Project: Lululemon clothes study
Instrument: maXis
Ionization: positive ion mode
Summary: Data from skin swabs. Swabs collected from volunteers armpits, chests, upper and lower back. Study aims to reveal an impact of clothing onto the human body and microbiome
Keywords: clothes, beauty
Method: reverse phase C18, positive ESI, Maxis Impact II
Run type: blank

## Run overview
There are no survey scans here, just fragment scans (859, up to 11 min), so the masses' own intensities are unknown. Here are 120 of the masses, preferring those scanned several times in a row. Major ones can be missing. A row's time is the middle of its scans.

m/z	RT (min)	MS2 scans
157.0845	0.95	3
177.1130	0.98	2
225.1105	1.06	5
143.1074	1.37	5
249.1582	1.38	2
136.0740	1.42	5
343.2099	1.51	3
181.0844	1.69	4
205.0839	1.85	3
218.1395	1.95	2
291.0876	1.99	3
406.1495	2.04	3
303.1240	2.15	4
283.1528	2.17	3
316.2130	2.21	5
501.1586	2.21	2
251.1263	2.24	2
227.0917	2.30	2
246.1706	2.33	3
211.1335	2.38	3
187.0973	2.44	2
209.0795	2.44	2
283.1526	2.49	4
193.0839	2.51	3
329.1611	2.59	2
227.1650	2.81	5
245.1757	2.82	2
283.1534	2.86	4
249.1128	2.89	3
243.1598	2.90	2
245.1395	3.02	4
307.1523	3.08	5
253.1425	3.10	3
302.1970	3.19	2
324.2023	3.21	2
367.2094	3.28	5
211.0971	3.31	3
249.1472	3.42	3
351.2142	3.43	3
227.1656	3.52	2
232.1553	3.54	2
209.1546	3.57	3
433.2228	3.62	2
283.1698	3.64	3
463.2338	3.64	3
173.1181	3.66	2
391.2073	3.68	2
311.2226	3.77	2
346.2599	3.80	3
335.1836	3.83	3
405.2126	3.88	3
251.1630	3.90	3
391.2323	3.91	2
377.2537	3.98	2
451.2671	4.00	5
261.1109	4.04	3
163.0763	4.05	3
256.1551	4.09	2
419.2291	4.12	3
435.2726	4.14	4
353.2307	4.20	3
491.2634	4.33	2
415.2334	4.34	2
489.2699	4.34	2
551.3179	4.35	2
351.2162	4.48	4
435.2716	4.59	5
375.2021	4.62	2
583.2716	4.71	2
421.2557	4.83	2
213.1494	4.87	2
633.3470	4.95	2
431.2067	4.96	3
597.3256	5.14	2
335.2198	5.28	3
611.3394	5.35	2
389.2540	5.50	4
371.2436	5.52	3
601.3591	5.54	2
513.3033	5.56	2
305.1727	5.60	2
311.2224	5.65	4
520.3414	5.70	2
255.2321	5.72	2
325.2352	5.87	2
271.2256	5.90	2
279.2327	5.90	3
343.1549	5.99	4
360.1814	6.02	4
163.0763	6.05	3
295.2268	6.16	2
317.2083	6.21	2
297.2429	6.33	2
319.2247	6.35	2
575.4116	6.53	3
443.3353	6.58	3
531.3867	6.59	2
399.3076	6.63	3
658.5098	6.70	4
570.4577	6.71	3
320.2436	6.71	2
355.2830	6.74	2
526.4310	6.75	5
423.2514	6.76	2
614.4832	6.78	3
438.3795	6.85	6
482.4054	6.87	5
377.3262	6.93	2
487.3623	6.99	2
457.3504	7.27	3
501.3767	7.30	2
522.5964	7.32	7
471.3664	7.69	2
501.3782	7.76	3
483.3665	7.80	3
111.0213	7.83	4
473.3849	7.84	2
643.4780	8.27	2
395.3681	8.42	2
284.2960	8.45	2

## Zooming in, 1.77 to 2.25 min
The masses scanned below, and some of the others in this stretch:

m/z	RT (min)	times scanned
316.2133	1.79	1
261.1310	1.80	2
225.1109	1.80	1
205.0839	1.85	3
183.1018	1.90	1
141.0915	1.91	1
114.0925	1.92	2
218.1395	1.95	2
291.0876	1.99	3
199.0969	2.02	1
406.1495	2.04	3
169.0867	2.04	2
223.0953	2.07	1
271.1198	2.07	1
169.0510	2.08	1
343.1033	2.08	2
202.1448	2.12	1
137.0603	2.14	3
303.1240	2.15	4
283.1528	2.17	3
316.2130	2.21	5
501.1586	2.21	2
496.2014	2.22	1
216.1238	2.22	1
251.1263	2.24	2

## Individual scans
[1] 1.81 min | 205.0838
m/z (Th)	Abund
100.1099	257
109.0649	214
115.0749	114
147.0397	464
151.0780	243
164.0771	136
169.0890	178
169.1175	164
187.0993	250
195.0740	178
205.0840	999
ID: Ion formula C10H14NaO3+; adduct and structure open. This ion alone may not settle the call. Some main peaks are unassigned, so the spectrum may be mixed.

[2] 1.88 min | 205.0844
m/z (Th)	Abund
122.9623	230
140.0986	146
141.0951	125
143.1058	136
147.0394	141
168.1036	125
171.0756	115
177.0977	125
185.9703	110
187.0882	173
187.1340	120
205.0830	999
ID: Ion formula C10H14NaO3+; adduct and structure open. This ion alone may not settle the call. Some main peaks are unassigned, so the spectrum may be mixed.

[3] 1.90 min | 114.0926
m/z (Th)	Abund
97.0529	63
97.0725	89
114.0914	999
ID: Ion formula probably C6H12NO+. A better scan would help confirm this.

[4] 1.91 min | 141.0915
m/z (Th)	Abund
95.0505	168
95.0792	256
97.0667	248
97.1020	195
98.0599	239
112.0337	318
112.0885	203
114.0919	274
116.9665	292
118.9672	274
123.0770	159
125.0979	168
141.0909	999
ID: Ion formula C8H13O2+; adduct and structure open. A better scan would help confirm this.

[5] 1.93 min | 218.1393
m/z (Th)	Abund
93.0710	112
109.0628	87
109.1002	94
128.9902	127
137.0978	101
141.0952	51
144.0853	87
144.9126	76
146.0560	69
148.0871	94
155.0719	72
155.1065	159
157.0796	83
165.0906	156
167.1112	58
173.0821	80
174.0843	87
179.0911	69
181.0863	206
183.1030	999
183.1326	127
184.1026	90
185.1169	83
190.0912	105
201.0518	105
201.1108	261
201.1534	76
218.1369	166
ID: Ion formula probably C10H20NO4+.
Assigned peaks: 218.1369 precursor; 201.1108 C10H17O4+ (NH3 lost); 183.1030 C10H15O3+ (H2O + NH3 lost); 173.0821 C8H13O4+ (C2H7N lost); 165.0906 C10H13O2+ (2 H2O + NH3 lost); 155.1065 C9H15O2+ (CH5NO2 lost); 155.0719 C8H11O3+; 137.0978 C9H13O+; 109.1002 C8H13+; 93.0710 C7H9+

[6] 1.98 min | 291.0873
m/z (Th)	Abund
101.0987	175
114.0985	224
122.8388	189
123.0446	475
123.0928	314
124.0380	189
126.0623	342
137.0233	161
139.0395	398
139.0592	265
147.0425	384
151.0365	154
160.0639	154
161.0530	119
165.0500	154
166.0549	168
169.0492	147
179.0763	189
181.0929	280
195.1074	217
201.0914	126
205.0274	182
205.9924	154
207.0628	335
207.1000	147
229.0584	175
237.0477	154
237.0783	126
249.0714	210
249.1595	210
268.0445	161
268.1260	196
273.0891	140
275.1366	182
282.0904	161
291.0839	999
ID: [M+H]+ of C15H14O6; a weak lead is epicatechin, Oc1cc(O)c2c(c1)OC(c1ccc(O)c(O)c1)C(O)C2 or something close to it. Some main peaks are unassigned, so the spectrum may be mixed.

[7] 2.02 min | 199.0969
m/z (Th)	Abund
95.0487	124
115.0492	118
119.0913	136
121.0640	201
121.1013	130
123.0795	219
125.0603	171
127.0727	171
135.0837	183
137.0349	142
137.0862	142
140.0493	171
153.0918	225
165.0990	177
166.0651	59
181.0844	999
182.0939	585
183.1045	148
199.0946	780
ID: Ion formula probably C10H15O4+.
Possible structures for C10H14O4 [M+H]+ (probability): CC1OC(=O)C2=C(O)CCCC2C1O 0.05; methyl 3-hydroxy-2-oxabicyclo[3.3.1]non-7-ene-5-carboxylate, COC(=O)C12CC=CC(C1)OC(O)C2 0.03; 3-ethyl-2,2-dimethyl-1,7-dioxaspiro[3.4]octane-6,8-dione, CCC1C(C)(C)OC12CC(=O)OC2=O 0.03; Annularin B, CCCc1oc(=O)cc(OC)c1CO 0.03; none of these 0.86
Assigned peaks: 199.0946 precursor; 181.0844 C10H13O3+ (H2O lost); 153.0918 C9H13O2+ (CH2O2 lost); 125.0603 C7H9O2+ (C3H6O2 lost); 123.0795 C8H11O+ (C2H4O3 lost); 121.1013 C9H13+ (CH2O4 lost); 121.0640 C8H9O+ (C2H6O3 lost); 95.0487 C6H7O+

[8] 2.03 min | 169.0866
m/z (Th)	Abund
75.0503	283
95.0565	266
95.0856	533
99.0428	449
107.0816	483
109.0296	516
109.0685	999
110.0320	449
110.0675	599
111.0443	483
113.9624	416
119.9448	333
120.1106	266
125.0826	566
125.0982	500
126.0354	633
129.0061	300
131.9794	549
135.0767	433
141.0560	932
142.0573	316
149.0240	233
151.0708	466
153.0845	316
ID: Precursor loses C2H4 to 141.0560, CO2 to 125.0982, C2H2O3 to 95.0856.

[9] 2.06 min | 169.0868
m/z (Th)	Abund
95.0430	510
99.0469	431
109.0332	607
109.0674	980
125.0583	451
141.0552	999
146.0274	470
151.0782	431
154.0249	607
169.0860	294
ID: Ion formula C9H13O3+; adduct and structure open. A better scan would help confirm this.

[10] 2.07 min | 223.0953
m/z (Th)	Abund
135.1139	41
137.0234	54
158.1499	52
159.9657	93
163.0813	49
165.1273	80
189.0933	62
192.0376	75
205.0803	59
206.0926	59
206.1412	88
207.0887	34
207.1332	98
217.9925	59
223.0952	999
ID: Ion formula probably C10H16NaO4+. A better scan would help confirm this.

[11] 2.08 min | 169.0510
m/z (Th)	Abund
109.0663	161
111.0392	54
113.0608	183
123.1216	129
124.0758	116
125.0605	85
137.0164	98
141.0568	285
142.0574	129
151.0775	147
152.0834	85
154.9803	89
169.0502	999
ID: Ion formula probably C8H9O4+. A better scan would help confirm this.

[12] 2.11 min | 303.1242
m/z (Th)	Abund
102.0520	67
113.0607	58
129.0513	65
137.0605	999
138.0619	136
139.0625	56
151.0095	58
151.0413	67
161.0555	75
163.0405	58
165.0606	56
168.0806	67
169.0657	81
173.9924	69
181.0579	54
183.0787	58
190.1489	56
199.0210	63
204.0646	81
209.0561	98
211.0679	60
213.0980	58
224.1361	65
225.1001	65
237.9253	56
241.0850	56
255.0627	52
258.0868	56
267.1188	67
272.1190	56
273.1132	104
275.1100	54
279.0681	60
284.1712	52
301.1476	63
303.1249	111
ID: Ion formula probably C17H19O5+. A better scan would help confirm this.
Possible structures for C17H18O5 [M+H]+ (probability): COc1ccc(CCC(=O)c2c(O)cc(C)cc2O)cc1O 0.09; 1,3-bis(4-hydroxy-3-methoxyphenyl)propan-2-one, COc1cc(CC(=O)Cc2ccc(O)c(OC)c2)ccc1O 0.03; none of these 0.88
Assigned peaks: 303.1249 precursor; 273.1132 C16H17O4+ (CH2O lost); 255.0627 C15H11O4+; 241.0850 C15H13O3+ (C2H6O2 lost); 183.0787 C13H11O+; 169.0657 C12H9O+; 163.0405 C9H7O3+; 137.0605 C8H9O2+; 113.0607 C6H9O2+

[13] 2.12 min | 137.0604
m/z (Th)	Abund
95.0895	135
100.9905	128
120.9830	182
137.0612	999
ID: Ion formula probably C8H9O2+. A better scan would help confirm this.

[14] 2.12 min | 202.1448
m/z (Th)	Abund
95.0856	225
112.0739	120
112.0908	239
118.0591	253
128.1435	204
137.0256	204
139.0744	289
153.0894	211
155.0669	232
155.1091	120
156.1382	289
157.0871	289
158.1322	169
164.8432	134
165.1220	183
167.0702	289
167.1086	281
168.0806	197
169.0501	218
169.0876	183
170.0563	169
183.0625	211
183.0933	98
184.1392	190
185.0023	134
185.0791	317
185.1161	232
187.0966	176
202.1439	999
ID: Ion formula probably C10H20NO3+.

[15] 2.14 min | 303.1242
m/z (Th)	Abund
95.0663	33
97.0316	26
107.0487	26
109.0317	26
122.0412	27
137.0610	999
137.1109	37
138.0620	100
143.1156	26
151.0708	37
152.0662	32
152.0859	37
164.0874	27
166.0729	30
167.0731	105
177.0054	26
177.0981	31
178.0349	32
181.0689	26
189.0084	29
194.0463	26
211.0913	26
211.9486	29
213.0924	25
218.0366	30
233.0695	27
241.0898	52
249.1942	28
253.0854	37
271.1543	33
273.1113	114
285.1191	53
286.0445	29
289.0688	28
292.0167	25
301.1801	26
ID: Ion formula C17H19O5+; adduct and structure open. A better scan would help confirm this.
Assigned peaks: 273.1113 C16H17O4+ (CH2O lost); 137.0610 C8H9O2+

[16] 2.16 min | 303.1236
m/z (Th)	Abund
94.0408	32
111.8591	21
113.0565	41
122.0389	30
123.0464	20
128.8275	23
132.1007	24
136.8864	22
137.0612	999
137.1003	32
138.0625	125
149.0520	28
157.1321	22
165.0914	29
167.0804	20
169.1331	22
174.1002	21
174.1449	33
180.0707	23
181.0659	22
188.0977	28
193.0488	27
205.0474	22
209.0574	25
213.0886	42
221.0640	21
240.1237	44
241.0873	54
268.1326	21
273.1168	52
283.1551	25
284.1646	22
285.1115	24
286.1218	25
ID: Likely formula C17H18O5 ([M+H]+, ion C17H19O5+).
Possible structures for C17H18O5 [M+H]+ (probability): COc1ccc(CCC(=O)c2c(O)cc(C)cc2O)cc1O 0.08; 1,3-bis(4-hydroxy-3-methoxyphenyl)propan-2-one, COc1cc(CC(=O)Cc2ccc(O)c(OC)c2)ccc1O 0.04; none of these 0.88
Assigned peaks: 241.0873 C15H13O3+ (C2H6O2 lost); 137.0612 C8H9O2+

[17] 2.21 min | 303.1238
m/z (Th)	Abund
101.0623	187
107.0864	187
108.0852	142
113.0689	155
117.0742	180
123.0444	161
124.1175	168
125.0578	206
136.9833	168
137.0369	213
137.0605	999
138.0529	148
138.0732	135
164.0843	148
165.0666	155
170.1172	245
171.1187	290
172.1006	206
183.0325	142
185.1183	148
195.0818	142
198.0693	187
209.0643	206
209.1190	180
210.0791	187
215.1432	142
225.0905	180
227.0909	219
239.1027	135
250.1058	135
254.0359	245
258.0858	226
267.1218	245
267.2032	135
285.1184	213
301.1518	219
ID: Ion formula probably C17H19O5+.

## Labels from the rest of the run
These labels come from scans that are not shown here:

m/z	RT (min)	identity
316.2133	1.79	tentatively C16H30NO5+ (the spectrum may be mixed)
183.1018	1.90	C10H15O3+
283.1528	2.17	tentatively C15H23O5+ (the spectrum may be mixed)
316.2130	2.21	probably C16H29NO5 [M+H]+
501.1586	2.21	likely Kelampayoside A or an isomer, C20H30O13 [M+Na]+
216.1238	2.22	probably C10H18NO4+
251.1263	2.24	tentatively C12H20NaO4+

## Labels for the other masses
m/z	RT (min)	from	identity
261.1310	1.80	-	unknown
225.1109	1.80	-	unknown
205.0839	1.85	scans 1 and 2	probably C10H14NaO3+ (the spectrum may be mixed)
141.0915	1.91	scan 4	probably C8H13O2+
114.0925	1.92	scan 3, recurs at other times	tentatively C6H12NO+ (perhaps background, or a peak's tail)
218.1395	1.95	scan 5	tentatively C10H20NO4+
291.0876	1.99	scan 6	tentatively epicatechin or an isomer, C15H14O6 [M+H]+ (the spectrum may be mixed)
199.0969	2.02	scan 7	tentatively C10H15O4+
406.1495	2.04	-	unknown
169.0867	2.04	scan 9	probably C9H13O3+
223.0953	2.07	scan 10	tentatively C10H16NaO4+
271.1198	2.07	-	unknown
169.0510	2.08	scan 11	tentatively C8H9O4+
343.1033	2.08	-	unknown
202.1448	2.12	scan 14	tentatively C10H20NO3+
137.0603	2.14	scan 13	tentatively C8H9O2+
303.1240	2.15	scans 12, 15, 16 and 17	probably C17H18O5 [M+H]+
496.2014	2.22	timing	probably [M+NH4]+ of the molecule that gives 501.1586 (likely Kelampayoside A or an isomer)

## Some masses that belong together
- At 2.21 min, 2 masses probably come from one molecule, likely Kelampayoside A or an isomer (C20H30O13): 501.1586 [M+Na]+ and 496.2014 [M+NH4]+.